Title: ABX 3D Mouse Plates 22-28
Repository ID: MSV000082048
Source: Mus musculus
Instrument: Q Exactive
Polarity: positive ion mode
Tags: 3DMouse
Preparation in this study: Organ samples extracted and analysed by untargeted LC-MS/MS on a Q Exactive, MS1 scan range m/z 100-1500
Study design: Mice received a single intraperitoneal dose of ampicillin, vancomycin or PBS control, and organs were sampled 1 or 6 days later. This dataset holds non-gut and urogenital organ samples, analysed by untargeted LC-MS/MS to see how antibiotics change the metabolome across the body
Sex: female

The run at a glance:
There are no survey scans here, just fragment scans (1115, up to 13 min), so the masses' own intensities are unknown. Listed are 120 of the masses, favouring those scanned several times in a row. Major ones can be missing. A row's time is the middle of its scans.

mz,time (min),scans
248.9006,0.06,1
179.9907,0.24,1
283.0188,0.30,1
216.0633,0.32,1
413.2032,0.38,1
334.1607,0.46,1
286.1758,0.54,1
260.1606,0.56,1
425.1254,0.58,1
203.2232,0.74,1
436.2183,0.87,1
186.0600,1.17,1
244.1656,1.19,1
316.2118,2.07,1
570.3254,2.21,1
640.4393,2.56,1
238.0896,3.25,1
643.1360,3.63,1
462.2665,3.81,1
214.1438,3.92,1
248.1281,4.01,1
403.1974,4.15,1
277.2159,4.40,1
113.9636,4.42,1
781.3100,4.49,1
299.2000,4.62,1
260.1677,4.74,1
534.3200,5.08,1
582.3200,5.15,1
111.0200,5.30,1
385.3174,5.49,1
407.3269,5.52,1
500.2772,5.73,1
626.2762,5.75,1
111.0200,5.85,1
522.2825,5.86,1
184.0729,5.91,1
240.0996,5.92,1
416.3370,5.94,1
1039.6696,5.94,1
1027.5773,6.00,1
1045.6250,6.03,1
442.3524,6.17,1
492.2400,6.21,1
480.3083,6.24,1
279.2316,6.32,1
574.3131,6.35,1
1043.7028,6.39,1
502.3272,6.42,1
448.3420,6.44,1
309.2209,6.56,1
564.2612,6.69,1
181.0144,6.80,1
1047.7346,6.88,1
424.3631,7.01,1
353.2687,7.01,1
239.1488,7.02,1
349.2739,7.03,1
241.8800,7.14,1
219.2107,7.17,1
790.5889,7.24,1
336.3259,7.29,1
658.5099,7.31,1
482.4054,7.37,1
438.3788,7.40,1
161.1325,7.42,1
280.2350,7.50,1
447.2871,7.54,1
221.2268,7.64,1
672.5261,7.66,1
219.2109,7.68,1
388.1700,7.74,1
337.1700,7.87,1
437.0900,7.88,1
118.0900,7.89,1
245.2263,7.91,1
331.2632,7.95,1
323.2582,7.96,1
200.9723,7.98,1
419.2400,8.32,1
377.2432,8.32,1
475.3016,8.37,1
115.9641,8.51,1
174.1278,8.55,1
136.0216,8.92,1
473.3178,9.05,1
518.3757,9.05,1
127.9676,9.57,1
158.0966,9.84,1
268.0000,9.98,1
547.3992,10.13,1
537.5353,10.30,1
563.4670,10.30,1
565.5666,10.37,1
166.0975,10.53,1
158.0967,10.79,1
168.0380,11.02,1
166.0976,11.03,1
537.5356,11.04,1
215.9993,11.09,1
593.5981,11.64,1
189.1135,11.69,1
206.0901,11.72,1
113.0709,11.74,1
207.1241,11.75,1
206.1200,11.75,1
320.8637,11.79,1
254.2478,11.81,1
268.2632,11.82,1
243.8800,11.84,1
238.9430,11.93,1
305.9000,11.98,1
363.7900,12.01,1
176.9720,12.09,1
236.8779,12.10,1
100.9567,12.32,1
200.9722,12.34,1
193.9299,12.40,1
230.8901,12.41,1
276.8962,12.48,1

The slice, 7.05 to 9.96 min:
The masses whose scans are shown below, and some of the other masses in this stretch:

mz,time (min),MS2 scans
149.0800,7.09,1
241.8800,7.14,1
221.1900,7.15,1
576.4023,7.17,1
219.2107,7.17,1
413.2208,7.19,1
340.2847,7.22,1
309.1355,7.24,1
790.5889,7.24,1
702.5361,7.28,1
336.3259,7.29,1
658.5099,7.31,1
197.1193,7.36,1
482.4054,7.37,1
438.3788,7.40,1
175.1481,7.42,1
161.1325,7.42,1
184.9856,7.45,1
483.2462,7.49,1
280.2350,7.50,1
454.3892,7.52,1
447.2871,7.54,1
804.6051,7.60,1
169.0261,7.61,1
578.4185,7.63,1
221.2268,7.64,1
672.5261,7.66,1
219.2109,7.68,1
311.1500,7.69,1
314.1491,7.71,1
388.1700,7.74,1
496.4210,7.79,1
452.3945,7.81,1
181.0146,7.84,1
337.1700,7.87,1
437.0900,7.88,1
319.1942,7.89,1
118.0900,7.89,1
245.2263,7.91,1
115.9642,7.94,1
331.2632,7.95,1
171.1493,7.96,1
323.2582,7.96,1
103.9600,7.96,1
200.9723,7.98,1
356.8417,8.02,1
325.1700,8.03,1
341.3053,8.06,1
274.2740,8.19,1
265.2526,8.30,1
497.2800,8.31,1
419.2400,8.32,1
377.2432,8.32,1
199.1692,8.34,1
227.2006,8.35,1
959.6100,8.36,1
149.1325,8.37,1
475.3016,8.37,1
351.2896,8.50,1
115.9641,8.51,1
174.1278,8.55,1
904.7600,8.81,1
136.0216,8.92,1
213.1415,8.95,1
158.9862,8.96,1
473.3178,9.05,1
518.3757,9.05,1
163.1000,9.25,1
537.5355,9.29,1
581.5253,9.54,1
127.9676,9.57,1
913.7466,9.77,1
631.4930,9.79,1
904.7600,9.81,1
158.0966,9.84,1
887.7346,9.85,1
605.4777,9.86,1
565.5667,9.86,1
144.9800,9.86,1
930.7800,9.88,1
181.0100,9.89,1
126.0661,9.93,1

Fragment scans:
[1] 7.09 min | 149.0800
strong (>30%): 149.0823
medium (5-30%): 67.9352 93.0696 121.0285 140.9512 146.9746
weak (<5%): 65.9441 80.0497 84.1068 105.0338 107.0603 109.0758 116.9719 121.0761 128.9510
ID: Small ions: 80.0497 C5H6N+.

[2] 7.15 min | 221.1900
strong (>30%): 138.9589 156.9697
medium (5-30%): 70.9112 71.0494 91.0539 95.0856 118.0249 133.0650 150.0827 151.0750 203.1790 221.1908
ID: Best ion formula, uncertain: C15H25O+. Some main peaks are unassigned, so the spectrum may be mixed.

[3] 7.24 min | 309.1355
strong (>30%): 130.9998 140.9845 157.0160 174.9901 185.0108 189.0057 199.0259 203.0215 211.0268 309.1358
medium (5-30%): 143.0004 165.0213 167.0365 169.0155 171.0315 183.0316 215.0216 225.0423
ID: Reads as nickel adduct ion (NiC16H27O2+).

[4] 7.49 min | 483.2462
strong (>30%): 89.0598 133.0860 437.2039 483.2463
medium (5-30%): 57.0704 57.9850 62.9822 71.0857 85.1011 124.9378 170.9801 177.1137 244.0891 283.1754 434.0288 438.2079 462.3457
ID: Mass differences fit C2H6O to 437.2039. Small ions: 133.0860 C6H13O3+, 89.0598 C4H9O2+, 85.1011 C6H13+, 71.0857 C5H11+, 57.0704 C4H9+.

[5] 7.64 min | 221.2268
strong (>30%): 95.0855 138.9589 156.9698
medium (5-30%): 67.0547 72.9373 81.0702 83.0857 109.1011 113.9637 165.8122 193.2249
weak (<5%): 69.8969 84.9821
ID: Best ion formula, uncertain: C16H29+. This ion alone may not settle the call. Some main peaks are unassigned, so the spectrum may be mixed.

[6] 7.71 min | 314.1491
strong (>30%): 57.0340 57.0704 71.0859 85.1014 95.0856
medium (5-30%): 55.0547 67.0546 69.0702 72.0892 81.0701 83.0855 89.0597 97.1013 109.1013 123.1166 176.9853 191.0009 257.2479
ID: Ranked ion formulas (unconfirmed): C17H20N3O3+, score 0.10. Small ions: 123.1166 C9H15+, 109.1013 C8H13+, 97.1013 C7H13+, 95.0856 C7H11+, 89.0597 C4H9O2+, 85.1014 C6H13+, 83.0855 C6H11+, 81.0701 C6H9+, 71.0859 C5H11+, 69.0702 C5H9+, 67.0546 C5H7+, 57.0704 C4H9+, 57.0340 C3H5O+, 55.0547 C4H7+.

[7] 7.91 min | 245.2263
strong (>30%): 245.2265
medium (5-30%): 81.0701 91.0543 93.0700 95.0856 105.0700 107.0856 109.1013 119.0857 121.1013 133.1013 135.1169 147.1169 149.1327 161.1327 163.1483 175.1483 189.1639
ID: The ion is C18H29+.
Annotated peaks: 245.2265: C18H29+ (precursor); 189.1639: C14H21+ (C4H8 lost); 175.1483: C13H19+ (C5H10 lost); 163.1483: C12H19+ (C6H10 lost); 161.1327: C12H17+ (C6H12 lost); 149.1327: C11H17+ (C7H12 lost); 147.1169: C11H15+ (C7H14 lost); 135.1169: C10H15+; 133.1013: C10H13+; 121.1013: C9H13+; 119.0857: C9H11+; 109.1013: C8H13+; 107.0856: C8H11+; 105.0700: C8H9+; 95.0856: C7H11+; 93.0700: C7H9+; 91.0543: C7H7+; 81.0701: C6H9+

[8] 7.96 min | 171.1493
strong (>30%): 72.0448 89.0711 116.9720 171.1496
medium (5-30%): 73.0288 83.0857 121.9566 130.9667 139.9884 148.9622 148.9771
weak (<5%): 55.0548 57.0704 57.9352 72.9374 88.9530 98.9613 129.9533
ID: Likely formula C9H18N2O ([M+H]+, ion C9H19N2O+).
Ranked candidates for C9H18N2O [M+H]+: 3-Cyclohexyl-1,1-dimethylurea, CN(C)C(=O)NC1CCCCC1, p=34%; 1-Cyclohexyl-3-ethylurea, CCNC(=O)NC1CCCCC1, p=4%; other, p=62%
Annotated peaks: 171.1496: C9H19N2O+ (precursor); 89.0711: C3H9N2O+ (C6H10 lost); 83.0857: C6H11+ (C3H8N2O lost); 72.0448: C3H6NO+ (C6H13N lost); 57.0704: C4H9+; 55.0548: C4H7+

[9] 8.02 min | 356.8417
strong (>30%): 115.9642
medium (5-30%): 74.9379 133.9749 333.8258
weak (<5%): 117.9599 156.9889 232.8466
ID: Likely inorganic or metal-containing ion.

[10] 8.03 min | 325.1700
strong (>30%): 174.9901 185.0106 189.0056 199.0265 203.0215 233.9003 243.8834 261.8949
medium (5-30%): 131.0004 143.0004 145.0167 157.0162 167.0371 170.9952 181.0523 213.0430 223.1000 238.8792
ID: Reads as calcium adduct ion (CaC11H31N3O3S+).

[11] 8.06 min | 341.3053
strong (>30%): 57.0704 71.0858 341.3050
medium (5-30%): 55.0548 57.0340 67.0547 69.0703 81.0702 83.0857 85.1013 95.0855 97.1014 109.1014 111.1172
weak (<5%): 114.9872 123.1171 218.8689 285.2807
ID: The ion is C21H41O3+. Likely class: Glycerolipids.
Annotated peaks: 341.3050: C21H41O3+ (precursor); 123.1171: C9H15+; 111.1172: C8H15+; 109.1014: C8H13+; 97.1014: C7H13+; 95.0855: C7H11+; 85.1013: C6H13+; 83.0857: C6H11+; 81.0702: C6H9+; 71.0858: C5H11+; 69.0703: C5H9+; 67.0547: C5H7+; 57.0704: C4H9+; 57.0340: C3H5O+; 55.0548: C4H7+

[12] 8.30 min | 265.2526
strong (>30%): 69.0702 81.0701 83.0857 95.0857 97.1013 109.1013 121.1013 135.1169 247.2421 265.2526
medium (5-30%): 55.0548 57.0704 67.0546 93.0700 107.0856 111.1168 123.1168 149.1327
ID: The ion is C18H33O+.
Annotated peaks: 265.2526: C18H33O+ (precursor); 247.2421: C18H31+ (H2O lost); 149.1327: C11H17+; 135.1169: C10H15+; 123.1168: C9H15+; 121.1013: C9H13+; 111.1168: C8H15+; 109.1013: C8H13+; 107.0856: C8H11+; 97.1013: C7H13+; 95.0857: C7H11+; 93.0700: C7H9+; 83.0857: C6H11+; 81.0701: C6H9+; 69.0702: C5H9+; 67.0546: C5H7+; 57.0704: C4H9+; 55.0548: C4H7+

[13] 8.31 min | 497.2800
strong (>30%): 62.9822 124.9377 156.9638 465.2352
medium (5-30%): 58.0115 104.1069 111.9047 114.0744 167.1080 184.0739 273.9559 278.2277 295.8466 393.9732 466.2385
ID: The ion is C28H43NaO4P+. This ion alone may not settle the call. Some main peaks are unassigned, so the spectrum may be mixed.

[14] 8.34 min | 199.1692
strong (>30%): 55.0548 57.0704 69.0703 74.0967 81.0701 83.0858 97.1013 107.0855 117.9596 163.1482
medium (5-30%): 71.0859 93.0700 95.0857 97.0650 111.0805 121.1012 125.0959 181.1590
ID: The ion is C12H23O2+.
Annotated peaks: 181.1590: C12H21O+ (H2O lost); 163.1482: C12H19+ (2 H2O lost); 125.0959: C8H13O+ (C4H10O lost); 121.1012: C9H13+; 111.0805: C7H11O+ (C5H12O lost); 107.0855: C8H11+; 97.1013: C7H13+; 97.0650: C6H9O+; 95.0857: C7H11+; 93.0700: C7H9+; 83.0858: C6H11+; 81.0701: C6H9+; 71.0859: C5H11+; 69.0703: C5H9+; 57.0704: C4H9+; 55.0548: C4H7+

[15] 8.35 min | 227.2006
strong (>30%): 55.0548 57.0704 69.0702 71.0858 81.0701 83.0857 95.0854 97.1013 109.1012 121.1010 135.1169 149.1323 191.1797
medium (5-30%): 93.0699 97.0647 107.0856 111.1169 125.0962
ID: The ion is C14H27O2+.
Annotated peaks: 191.1797: C14H23+ (2 H2O lost); 149.1323: C11H17+; 125.0962: C8H13O+; 121.1010: C9H13+; 111.1169: C8H15+; 109.1012: C8H13+; 107.0856: C8H11+; 97.1013: C7H13+; 97.0647: C6H9O+; 95.0854: C7H11+; 93.0699: C7H9+; 83.0857: C6H11+; 81.0701: C6H9+; 71.0858: C5H11+; 69.0702: C5H9+; 57.0704: C4H9+; 55.0548: C4H7+

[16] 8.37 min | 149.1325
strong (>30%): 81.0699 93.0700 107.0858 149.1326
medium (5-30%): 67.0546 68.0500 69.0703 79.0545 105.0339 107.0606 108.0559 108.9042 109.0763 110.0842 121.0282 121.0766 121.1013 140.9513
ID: The ion is C11H17+.
Annotated peaks: 149.1326: C11H17+ (precursor); 121.1013: C9H13+ (C2H4 lost); 107.0858: C8H11+ (C3H6 lost); 93.0700: C7H9+ (C4H8 lost); 81.0699: C6H9+ (C5H8 lost); 79.0545: C6H7+ (C5H10 lost); 69.0703: C5H9+ (C6H8 lost); 67.0546: C5H7+ (C6H10 lost)

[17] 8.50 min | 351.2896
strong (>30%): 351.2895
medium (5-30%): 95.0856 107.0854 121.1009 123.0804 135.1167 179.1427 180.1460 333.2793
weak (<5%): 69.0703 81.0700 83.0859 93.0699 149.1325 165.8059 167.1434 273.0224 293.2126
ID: The ion is C22H39O3+.
Annotated peaks: 351.2895: C22H39O3+ (precursor); 333.2793: C22H37O2+ (H2O lost); 179.1427: C12H19O+; 167.1434: C11H19O+; 149.1325: C11H17+; 135.1167: C10H15+; 123.0804: C8H11O+; 121.1009: C9H13+; 107.0854: C8H11+; 95.0856: C7H11+; 93.0699: C7H9+; 83.0859: C6H11+; 81.0700: C6H9+; 69.0703: C5H9+

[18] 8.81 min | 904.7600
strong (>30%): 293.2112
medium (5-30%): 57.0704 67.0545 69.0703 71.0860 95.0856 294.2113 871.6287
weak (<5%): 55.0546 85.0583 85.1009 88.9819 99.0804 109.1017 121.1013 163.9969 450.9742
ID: Best ion formula, uncertain: C55H102NO8+.
Annotated peaks: 293.2112: C18H29O3+; 121.1013: C9H13+; 109.1017: C8H13+; 99.0804: C6H11O+; 95.0856: C7H11+; 85.1009: C6H13+; 71.0860: C5H11+; 69.0703: C5H9+; 67.0545: C5H7+; 57.0704: C4H9+

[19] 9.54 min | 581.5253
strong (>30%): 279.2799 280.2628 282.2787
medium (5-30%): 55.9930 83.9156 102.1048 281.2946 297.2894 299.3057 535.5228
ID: Best ion formula, uncertain: C35H69N2O4+.
Annotated peaks: 299.3057: C18H39N2O+; 297.2894: C18H37N2O+; 282.2787: C18H36NO+; 281.2946: C18H37N2+; 280.2628: C18H34NO+; 279.2799: C18H35N2+

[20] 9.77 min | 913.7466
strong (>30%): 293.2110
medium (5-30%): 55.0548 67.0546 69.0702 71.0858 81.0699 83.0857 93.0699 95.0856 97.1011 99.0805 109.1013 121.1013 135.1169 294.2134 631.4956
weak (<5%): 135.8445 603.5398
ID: Likely formula C57H100O8 ([M+H]+, ion C57H101O8+). This ion alone may not settle the call.
Annotated peaks: 631.4956: C39H67O6+; 293.2110: C18H29O3+; 135.1169: C10H15+; 121.1013: C9H13+; 109.1013: C8H13+; 99.0805: C6H11O+; 97.1011: C7H13+; 95.0856: C7H11+; 93.0699: C7H9+; 83.0857: C6H11+; 81.0699: C6H9+; 71.0858: C5H11+; 69.0702: C5H9+; 67.0546: C5H7+; 55.0548: C4H7+

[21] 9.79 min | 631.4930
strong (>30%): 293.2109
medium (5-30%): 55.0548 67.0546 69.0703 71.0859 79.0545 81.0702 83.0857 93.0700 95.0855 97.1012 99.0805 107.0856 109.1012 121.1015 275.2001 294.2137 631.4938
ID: Formula only (level 4): C39H66O6, [M+H]+.
Annotated peaks: 631.4938: C39H67O6+ (precursor); 293.2109: C18H29O3+; 275.2001: C18H27O2+; 121.1015: C9H13+; 109.1012: C8H13+; 107.0856: C8H11+; 99.0805: C6H11O+; 97.1012: C7H13+; 95.0855: C7H11+; 93.0700: C7H9+; 83.0857: C6H11+; 81.0702: C6H9+; 79.0545: C6H7+; 71.0859: C5H11+; 69.0703: C5H9+; 67.0546: C5H7+; 55.0548: C4H7+

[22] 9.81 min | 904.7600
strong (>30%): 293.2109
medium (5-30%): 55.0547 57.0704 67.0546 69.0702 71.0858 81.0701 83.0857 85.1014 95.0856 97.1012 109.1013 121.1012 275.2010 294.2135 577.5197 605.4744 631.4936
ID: Best ion formula, uncertain: C55H102NO8+.
Annotated peaks: 631.4936: C39H67O6+; 577.5197: C37H69O4+; 293.2109: C18H29O3+; 275.2010: C18H27O2+; 121.1012: C9H13+; 109.1013: C8H13+; 97.1012: C7H13+; 95.0856: C7H11+; 85.1014: C6H13+; 83.0857: C6H11+; 81.0701: C6H9+; 71.0858: C5H11+; 69.0702: C5H9+; 67.0546: C5H7+; 57.0704: C4H9+; 55.0547: C4H7+

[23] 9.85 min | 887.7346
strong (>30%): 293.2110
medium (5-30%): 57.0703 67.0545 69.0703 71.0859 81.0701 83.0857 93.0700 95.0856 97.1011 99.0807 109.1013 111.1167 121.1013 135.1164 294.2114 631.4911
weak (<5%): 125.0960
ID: Best ion formula, uncertain: C55H99O8+. This ion alone may not settle the call.
Annotated peaks: 293.2110: C18H29O3+; 135.1164: C10H15+; 125.0960: C8H13O+; 121.1013: C9H13+; 111.1167: C8H15+; 109.1013: C8H13+; 99.0807: C6H11O+; 97.1011: C7H13+; 95.0856: C7H11+; 93.0700: C7H9+; 83.0857: C6H11+; 81.0701: C6H9+; 71.0859: C5H11+; 69.0703: C5H9+; 67.0545: C5H7+; 57.0703: C4H9+

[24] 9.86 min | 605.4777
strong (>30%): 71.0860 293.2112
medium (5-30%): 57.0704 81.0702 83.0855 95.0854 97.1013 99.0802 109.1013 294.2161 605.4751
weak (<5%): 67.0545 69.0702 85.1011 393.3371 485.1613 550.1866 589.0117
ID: Best ion formula, uncertain: C37H65O6+.
Annotated peaks: 605.4751: C37H65O6+ (precursor); 393.3371: C25H45O3+; 293.2112: C18H29O3+; 109.1013: C8H13+; 99.0802: C6H11O+; 97.1013: C7H13+; 95.0854: C7H11+; 85.1011: C6H13+; 83.0855: C6H11+; 81.0702: C6H9+; 71.0860: C5H11+; 69.0702: C5H9+; 67.0545: C5H7+; 57.0704: C4H9+

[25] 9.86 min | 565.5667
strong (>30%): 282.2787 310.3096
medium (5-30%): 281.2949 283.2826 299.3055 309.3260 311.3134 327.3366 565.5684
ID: Likely N-[2-(hexadecanoylamino)ethyl]octadecanamide, CCCCCCCCCCCCCCCCCC(=O)NCCNC(=O)CCCCCCCCCCCCCCC or a close isomer (C36H72N2O2, [M+H]+). Likely class: Fatty Acyls.
Annotated peaks: 565.5684: C36H73N2O2+ (precursor); 327.3366: C20H43N2O+; 310.3096: C20H40NO+; 309.3260: C20H41N2+; 299.3055: C18H39N2O+; 282.2787: C18H36NO+; 281.2949: C18H37N2+

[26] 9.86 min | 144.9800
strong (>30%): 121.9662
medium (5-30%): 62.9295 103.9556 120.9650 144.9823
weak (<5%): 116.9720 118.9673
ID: Likely inorganic or metal-containing ion.

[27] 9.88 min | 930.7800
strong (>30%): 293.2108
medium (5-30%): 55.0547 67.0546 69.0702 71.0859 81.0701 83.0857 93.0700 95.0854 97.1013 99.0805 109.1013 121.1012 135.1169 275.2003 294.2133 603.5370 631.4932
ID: Best ion formula, uncertain: C57H104NO8+.
Annotated peaks: 631.4932: C39H67O6+; 603.5370: C39H71O4+; 293.2108: C18H29O3+; 275.2003: C18H27O2+; 135.1169: C10H15+; 121.1012: C9H13+; 109.1013: C8H13+; 99.0805: C6H11O+; 97.1013: C7H13+; 95.0854: C7H11+; 93.0700: C7H9+; 83.0857: C6H11+; 81.0701: C6H9+; 71.0859: C5H11+; 69.0702: C5H9+; 67.0546: C5H7+; 55.0547: C4H7+

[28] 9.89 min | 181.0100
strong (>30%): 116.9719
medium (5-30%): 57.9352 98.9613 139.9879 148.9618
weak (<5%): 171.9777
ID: Likely inorganic or metal-containing ion.

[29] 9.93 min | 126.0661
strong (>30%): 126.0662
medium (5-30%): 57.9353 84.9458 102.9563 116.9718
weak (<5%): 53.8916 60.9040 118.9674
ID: Best ion formula, uncertain: C5H8N3O+.

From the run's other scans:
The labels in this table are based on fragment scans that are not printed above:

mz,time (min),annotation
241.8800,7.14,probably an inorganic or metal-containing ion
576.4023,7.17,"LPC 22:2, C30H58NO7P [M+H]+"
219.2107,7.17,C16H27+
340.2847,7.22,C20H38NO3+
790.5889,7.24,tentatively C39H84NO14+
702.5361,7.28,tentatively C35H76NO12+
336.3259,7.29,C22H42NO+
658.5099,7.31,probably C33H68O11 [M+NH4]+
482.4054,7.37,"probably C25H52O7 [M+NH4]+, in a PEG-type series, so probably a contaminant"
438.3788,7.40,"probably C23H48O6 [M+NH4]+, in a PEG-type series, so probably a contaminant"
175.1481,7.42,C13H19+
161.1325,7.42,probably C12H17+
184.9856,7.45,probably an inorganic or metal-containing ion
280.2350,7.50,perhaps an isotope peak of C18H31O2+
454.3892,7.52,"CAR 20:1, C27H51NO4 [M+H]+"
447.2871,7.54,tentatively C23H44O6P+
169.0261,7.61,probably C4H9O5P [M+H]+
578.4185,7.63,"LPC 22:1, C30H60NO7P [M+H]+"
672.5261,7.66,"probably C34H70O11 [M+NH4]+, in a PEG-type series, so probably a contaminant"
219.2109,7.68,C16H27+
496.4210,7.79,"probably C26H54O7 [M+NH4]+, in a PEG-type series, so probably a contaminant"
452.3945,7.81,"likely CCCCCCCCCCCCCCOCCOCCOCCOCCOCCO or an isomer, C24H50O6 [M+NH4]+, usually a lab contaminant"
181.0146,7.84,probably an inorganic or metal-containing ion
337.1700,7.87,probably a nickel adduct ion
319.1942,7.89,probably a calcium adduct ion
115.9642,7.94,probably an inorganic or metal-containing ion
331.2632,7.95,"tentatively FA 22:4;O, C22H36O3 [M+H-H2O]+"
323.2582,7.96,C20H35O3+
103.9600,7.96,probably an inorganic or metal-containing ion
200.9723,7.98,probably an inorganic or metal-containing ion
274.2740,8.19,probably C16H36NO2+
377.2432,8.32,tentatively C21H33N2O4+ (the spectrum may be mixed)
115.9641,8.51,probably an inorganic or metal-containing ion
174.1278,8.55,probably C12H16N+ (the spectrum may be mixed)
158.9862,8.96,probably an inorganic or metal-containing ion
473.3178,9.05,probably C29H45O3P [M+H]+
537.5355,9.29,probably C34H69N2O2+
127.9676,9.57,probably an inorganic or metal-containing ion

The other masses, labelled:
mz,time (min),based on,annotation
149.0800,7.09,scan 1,not assigned
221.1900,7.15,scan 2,tentatively C15H25O+ (the spectrum may be mixed)
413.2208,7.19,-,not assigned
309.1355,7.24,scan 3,probably a nickel adduct ion
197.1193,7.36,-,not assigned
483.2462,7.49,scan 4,not assigned
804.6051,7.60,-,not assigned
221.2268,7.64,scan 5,tentatively C16H29+ (the spectrum may be mixed)
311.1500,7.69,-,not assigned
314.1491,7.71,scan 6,not assigned
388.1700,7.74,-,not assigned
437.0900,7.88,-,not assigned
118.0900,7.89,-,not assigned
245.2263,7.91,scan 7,C18H29+
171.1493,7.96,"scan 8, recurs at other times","probably C9H18N2O [M+H]+ (perhaps background, or a peak's tail)"
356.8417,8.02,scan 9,probably an inorganic or metal-containing ion
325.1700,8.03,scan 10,probably a calcium adduct ion
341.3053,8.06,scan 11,C21H41O3+
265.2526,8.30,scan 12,C18H33O+
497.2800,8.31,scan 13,probably C28H43NaO4P+ (the spectrum may be mixed)
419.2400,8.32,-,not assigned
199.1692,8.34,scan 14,C12H23O2+
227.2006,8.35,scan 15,C14H27O2+
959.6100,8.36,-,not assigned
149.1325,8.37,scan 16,C11H17+
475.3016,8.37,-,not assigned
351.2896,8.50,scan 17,C22H39O3+
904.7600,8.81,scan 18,tentatively C55H102NO8+
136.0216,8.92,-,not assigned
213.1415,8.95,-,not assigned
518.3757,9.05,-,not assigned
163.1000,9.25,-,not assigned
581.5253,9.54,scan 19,tentatively C35H69N2O4+
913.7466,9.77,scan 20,probably C57H100O8 [M+H]+
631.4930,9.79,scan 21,probably C39H66O6 [M+H]+
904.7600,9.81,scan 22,tentatively C55H102NO8+
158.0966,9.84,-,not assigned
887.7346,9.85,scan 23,tentatively C55H99O8+
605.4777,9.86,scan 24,tentatively C37H65O6+
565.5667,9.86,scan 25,"likely N-[2-(hexadecanoylamino)ethyl]octadecanamide or an isomer, C36H72N2O2 [M+H]+, usually a lab contaminant"
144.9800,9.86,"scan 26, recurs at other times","probably an inorganic or metal-containing ion (perhaps background, or a peak's tail)"
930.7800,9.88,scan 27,tentatively C57H104NO8+
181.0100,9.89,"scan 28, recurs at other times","probably an inorganic or metal-containing ion (perhaps background, or a peak's tail)"
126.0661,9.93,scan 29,tentatively C5H8N3O+